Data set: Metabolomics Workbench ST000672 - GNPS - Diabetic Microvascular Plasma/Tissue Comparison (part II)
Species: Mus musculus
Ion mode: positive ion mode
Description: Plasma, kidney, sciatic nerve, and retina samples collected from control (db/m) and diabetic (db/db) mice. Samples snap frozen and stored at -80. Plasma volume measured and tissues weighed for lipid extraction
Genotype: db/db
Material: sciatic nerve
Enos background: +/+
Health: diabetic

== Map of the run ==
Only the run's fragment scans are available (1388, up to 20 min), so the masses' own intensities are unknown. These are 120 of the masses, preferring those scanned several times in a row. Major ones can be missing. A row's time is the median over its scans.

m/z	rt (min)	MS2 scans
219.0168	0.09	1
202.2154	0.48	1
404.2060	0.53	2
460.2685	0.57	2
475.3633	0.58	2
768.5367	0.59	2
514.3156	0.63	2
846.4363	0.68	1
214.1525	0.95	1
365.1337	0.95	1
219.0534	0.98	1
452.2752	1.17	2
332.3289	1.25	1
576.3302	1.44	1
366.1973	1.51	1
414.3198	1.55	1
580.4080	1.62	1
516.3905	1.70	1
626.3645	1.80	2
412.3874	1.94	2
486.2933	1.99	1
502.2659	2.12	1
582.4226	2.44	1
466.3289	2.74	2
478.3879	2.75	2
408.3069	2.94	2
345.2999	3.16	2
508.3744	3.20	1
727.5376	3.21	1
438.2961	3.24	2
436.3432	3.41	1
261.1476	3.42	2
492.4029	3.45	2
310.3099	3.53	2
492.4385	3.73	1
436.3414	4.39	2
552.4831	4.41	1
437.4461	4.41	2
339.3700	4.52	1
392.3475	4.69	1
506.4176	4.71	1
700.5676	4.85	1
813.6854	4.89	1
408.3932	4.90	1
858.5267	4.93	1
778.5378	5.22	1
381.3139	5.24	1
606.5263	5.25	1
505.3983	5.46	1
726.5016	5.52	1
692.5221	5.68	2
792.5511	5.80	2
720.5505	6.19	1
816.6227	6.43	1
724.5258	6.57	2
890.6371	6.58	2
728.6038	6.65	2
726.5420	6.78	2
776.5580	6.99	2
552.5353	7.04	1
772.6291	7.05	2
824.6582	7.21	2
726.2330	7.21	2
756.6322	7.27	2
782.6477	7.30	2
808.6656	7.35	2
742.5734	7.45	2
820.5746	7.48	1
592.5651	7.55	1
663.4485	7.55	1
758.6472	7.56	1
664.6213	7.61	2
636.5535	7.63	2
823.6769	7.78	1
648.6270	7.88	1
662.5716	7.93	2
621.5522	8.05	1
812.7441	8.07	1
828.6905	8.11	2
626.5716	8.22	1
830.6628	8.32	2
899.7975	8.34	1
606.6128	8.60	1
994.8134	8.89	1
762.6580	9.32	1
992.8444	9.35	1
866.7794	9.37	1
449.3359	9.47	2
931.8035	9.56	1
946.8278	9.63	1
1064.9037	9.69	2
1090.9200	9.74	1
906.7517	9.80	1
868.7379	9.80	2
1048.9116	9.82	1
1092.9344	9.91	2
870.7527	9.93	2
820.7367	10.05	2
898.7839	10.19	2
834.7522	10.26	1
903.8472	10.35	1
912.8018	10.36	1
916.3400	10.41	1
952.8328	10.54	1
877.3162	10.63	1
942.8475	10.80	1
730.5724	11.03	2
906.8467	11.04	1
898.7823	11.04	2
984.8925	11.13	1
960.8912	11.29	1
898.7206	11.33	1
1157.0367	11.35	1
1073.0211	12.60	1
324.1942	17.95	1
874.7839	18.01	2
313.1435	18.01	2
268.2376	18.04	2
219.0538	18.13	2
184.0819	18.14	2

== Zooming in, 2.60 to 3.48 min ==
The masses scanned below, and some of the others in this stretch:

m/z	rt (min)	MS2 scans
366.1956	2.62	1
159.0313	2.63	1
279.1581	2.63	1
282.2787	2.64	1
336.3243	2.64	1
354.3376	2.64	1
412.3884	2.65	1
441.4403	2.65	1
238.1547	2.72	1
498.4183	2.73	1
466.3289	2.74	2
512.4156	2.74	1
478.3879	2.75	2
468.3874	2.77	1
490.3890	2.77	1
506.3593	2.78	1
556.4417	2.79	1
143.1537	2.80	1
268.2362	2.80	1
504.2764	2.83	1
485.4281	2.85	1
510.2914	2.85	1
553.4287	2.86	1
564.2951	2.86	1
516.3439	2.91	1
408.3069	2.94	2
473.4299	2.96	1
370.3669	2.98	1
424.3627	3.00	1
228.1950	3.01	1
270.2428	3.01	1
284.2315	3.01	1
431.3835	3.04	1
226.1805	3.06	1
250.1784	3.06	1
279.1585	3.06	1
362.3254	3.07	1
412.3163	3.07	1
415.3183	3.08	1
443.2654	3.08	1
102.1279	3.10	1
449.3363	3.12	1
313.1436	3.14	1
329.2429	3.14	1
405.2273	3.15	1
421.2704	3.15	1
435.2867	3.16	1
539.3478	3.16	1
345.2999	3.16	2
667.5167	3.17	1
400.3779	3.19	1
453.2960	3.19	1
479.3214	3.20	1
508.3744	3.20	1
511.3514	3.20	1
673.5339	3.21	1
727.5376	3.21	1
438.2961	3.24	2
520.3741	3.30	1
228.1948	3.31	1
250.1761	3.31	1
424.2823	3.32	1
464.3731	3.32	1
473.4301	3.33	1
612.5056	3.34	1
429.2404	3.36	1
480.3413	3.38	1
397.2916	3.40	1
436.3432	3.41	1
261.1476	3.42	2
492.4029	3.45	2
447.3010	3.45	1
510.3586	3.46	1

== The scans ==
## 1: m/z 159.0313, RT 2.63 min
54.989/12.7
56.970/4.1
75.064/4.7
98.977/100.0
Likely inorganic or metal-containing ion.

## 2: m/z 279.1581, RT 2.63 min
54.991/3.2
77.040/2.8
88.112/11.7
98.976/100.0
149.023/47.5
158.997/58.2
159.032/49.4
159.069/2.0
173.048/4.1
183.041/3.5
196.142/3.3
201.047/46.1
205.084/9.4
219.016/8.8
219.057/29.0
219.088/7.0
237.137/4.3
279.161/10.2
Reads as calcium adduct ion (CaC10H27N2O4+).

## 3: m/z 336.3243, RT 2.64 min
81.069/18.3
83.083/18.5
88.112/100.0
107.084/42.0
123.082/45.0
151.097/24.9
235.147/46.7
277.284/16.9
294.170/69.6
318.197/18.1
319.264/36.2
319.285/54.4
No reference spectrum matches. Formula: undetermined. Small ions: 88.112 C5H14N+, 81.069 C6H9+.

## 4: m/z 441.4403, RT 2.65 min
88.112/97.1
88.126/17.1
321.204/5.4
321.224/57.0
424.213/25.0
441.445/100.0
Ion formula probably C27H57N2O2+.

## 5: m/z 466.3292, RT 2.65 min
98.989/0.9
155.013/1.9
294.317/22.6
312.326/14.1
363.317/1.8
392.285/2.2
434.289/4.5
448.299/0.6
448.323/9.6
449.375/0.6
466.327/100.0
Ion formula C23H49NO6P+; adduct and structure open. This scan alone may not settle the call.
Peak formulas, by exact mass:
- 294.317 C20H40N+
- 312.326 C20H42NO+
- 466.327 C23H49NO6P+ (precursor)

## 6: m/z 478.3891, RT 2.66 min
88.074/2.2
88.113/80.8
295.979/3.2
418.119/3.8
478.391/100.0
Ion formula C29H52NO4+; adduct and structure open. This scan alone may not settle the call.

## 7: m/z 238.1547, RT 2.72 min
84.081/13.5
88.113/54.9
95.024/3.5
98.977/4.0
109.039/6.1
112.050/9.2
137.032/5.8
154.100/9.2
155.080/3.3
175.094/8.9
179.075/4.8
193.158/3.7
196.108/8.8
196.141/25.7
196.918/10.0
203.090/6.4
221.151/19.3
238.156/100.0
Ion formula probably C12H20N3O2+. Another ion of the same compound would help confirm this.

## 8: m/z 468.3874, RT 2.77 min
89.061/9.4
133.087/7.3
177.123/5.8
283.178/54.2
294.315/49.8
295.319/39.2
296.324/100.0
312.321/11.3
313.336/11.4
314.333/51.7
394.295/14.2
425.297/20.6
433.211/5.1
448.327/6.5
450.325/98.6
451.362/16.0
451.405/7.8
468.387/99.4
Ion formula C24H54NO7+; adduct and structure open. This scan alone may not settle the call.

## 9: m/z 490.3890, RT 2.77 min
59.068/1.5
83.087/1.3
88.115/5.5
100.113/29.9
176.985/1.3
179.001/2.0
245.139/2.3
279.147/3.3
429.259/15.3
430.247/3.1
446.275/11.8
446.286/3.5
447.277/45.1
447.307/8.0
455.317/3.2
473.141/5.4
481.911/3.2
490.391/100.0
Ion formula probably C30H52NO4+. This scan alone may not settle the call.

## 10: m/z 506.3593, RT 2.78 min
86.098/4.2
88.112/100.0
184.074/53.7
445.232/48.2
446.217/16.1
Ion formula probably C26H53NO6P+. This scan alone may not settle the call.
Peak formulas, by exact mass:
- 88.112 C5H14N+
- 184.074 C5H15NO4P+

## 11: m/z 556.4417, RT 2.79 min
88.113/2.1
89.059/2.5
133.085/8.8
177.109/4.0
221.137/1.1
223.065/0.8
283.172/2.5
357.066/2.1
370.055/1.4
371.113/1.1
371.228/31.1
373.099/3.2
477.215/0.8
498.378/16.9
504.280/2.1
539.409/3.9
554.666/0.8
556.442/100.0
Ion C28H62NO9+, likely [M+NH4]+ of C28H58O9; structure open. This scan alone may not settle the call.
Peak formulas, by exact mass:
- 89.059 C4H9O2+
- 133.085 C6H13O3+
- 371.228 C16H35O9+
- 556.442 C28H62NO9+ (precursor)
Ranked candidates for C28H58O9 [M+NH4]+:
- Octaethylene glycol monododecyl ether, CCCCCCCCCCCCOCCOCCOCCOCCOCCOCCOCCOCCO: 41%
- CCCCCCOCCOCCOCCOCCOCCOCCOCCOCCOCCCCCC: 3%
- other: 56%

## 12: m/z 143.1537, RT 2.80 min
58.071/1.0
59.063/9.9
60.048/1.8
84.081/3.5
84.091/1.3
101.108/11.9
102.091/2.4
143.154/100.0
Ion C8H19N2+, likely [M+H]+ of C8H18N2; structure open. Likely class: Organonitrogen compounds.
Peak formulas, by exact mass:
- 84.081 C5H10N+
- 101.108 C5H13N2+
- 143.154 C8H19N2+ (precursor)
Ranked candidates for C8H18N2 [M+H]+:
- N,N'-di(propan-2-yl)ethene-1,2-diamine, CC(C)NC=CNC(C)C: 6%
- N,N'-di(propan-2-yl)ethanimidamide, CC(=NC(C)C)NC(C)C: 6%
- other: 88%

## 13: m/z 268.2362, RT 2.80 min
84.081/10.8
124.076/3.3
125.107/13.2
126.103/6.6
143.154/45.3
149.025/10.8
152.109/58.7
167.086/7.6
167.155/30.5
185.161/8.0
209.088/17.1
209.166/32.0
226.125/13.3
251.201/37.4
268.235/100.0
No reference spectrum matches. Formula: undetermined. Small ions: 143.154 C8H19N2+, 125.107 C7H13N2+.

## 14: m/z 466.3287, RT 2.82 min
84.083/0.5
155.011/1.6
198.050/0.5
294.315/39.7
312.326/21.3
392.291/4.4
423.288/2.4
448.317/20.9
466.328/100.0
Ion formula C23H49NO6P+; adduct and structure open.
Peak formulas, by exact mass:
- 294.315 C20H40N+
- 312.326 C20H42NO+
- 392.291 C20H43NO4P+
- 423.288 C21H44O6P+
- 448.317 C23H47NO5P+
- 466.328 C23H49NO6P+ (precursor)

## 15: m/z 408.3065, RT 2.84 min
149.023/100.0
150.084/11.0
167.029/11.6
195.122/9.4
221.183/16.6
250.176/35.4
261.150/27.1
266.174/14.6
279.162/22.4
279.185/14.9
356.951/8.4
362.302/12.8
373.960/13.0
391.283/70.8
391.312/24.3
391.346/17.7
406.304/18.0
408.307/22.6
Ion C24H42NO4+, likely [M+NH4]+ of C24H38O4; structure open.

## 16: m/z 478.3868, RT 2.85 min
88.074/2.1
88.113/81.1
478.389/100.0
Ion formula C29H52NO4+; adduct and structure open. This scan alone may not settle the call.

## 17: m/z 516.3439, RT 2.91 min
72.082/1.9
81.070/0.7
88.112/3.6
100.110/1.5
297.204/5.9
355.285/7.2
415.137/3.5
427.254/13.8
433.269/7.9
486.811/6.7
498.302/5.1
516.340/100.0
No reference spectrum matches. Formula: undetermined. Small ions: 88.112 C5H14N+, 72.082 C4H10N+.

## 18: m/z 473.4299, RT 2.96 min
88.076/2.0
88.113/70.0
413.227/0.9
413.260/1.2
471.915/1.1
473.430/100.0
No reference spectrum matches. Ranked ion formulas (unconfirmed): C27H57N2O4+, score 0.71. Small ions: 88.113 C5H14N+.

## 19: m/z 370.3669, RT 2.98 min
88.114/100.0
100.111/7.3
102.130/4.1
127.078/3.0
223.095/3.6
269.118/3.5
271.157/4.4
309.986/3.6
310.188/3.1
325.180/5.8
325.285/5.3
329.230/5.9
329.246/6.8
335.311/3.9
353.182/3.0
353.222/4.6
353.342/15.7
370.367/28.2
Ion formula C23H48NO2+; adduct and structure open. This scan alone may not settle the call.

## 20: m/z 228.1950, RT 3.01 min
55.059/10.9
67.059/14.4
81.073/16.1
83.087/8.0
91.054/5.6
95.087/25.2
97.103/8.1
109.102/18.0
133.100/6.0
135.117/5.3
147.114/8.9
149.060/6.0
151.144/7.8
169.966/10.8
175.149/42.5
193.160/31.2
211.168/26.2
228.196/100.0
Ion formula C13H26NO2+; adduct and structure open.

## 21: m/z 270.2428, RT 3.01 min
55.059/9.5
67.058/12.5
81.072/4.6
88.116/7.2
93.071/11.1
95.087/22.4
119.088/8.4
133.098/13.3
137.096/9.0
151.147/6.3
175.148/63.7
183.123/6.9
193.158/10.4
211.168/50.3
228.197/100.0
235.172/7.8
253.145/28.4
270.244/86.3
Ion formula C16H32NO2+; adduct and structure open. This scan alone may not settle the call.
Peak formulas, by exact mass:
- 93.071 C7H9+
- 137.096 C9H13O+
- 151.147 C11H19+
- 175.148 C13H19+
- 193.158 C13H21O+
- 228.197 C13H26NO2+
- 270.244 C16H32NO2+ (precursor)

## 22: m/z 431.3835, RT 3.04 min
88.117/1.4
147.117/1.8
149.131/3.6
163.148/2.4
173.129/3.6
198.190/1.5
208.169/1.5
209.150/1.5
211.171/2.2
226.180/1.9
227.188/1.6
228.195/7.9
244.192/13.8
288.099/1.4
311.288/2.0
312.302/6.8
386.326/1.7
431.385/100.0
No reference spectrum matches. Ranked ion formulas (unconfirmed): C24H51N2O4+, score 0.19. Neutral losses: C2H7N to 386.326. Small ions: 163.148 C12H19+, 147.117 C11H15+.

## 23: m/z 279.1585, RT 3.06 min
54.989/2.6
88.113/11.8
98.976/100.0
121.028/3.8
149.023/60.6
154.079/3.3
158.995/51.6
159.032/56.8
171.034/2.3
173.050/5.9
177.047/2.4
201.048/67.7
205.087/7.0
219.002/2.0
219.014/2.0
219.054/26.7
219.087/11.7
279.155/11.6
Reads as calcium adduct ion (CaC10H27N2O4+).

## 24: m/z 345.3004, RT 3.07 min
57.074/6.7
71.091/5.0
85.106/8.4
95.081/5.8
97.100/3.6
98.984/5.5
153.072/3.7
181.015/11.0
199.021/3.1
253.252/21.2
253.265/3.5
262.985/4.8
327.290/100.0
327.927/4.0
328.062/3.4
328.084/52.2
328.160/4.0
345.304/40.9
Tentatively the lipid MG 17:0 (C20H40O4, [M+H]+). This scan alone may not settle the call.
Peak formulas, by exact mass:
- 253.252 C17H33O+
- 327.290 C20H39O3+
- 345.304 C20H41O4+ (precursor)

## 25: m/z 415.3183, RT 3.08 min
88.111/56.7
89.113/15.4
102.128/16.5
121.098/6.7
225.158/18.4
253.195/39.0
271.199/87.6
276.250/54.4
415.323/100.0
Ion formula C27H43O3+; adduct and structure open. This scan alone may not settle the call.

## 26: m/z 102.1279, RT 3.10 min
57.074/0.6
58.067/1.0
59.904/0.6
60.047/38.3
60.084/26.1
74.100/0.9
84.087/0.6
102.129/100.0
Ion formula probably C6H16N+.

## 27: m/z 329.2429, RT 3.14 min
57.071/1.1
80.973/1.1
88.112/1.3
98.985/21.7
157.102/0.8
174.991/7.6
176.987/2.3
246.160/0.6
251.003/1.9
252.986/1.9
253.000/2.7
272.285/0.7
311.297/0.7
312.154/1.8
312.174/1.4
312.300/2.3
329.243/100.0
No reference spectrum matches. Formula: undetermined. Small ions: 88.112 C5H14N+, 57.071 C4H9+.

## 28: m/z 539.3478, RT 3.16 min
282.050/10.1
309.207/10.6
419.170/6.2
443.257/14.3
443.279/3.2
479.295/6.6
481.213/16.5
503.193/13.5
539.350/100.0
Ion formula probably C27H52N2NaO5S+. Another ion of the same compound would help confirm this.

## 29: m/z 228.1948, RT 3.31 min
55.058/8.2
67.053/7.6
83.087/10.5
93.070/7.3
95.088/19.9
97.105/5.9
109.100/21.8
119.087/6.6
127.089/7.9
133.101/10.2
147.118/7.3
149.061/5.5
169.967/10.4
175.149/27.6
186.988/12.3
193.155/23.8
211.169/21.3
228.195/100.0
Ion formula C13H26NO2+; adduct and structure open. This scan alone may not settle the call.

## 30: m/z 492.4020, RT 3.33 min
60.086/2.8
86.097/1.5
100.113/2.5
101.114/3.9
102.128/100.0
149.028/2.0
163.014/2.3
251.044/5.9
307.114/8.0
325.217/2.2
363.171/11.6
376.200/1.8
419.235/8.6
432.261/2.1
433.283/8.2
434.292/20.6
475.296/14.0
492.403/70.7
Ion formula probably C30H54NO4+. This scan alone may not settle the call.

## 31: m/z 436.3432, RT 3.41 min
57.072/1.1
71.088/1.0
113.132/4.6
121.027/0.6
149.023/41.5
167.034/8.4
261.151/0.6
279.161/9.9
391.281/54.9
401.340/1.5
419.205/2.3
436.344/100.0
Ion formula probably C26H46NO4+. This scan alone may not settle the call.

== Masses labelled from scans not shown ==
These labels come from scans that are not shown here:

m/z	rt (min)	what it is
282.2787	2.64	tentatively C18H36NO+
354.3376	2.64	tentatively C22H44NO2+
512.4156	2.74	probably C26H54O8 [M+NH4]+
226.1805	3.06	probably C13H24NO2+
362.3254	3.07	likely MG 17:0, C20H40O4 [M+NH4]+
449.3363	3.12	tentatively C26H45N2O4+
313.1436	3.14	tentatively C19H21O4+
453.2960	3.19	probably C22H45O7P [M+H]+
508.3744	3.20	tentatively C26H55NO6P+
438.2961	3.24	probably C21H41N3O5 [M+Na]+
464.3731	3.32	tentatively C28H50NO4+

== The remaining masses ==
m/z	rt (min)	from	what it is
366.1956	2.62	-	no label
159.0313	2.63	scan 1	probably an inorganic or metal-containing ion
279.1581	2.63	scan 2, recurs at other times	probably a calcium adduct ion (perhaps background, or a peak's tail)
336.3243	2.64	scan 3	no label
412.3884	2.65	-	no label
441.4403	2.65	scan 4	tentatively C27H57N2O2+
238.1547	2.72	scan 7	tentatively C12H20N3O2+
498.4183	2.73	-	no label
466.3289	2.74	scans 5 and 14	probably C23H49NO6P+
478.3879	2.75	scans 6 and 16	probably C29H52NO4+
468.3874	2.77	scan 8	probably C24H54NO7+
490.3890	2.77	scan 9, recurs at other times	tentatively C30H52NO4+ (perhaps background, or a peak's tail)
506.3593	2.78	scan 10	tentatively C26H53NO6P+
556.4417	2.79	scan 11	probably C28H58O9 [M+NH4]+
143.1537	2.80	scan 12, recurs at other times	probably C8H18N2 [M+H]+ (perhaps background, or a peak's tail)
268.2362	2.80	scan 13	no label
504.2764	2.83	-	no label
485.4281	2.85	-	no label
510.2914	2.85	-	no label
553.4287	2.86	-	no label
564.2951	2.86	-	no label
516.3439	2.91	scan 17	no label
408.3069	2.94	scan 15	probably C24H38O4 [M+NH4]+
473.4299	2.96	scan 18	no label
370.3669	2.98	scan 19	probably C23H48NO2+
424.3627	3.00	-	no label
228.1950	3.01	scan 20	probably C13H26NO2+
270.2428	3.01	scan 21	probably C16H32NO2+
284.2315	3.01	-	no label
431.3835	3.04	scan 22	no label
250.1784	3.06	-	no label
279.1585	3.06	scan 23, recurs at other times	probably a calcium adduct ion (perhaps background, or a peak's tail)
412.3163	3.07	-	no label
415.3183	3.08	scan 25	probably C27H43O3+
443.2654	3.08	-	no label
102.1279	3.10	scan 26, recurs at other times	tentatively C6H16N+ (perhaps background, or a peak's tail)
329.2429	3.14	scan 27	no label
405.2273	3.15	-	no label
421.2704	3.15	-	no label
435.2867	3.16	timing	probably [M+H-H2O]+ of the molecule that gives 453.2960 (C22H45O7P)
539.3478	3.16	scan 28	tentatively C27H52N2NaO5S+
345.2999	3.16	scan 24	tentatively MG 17:0, C20H40O4 [M+H]+
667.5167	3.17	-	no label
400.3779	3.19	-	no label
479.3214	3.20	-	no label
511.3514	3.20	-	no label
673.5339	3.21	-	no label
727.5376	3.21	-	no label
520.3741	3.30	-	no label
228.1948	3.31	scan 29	probably C13H26NO2+
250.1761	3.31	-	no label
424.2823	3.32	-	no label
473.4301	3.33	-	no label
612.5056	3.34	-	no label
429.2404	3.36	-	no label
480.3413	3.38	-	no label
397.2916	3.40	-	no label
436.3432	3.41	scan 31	tentatively C26H46NO4+
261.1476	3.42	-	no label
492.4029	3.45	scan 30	tentatively C30H54NO4+
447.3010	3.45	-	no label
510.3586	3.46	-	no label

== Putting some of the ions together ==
- At 3.19 min, 2 masses probably come from one molecule, C22H45O7P: 453.2960 [M+H]+ and 435.2867 [M+H-H2O]+.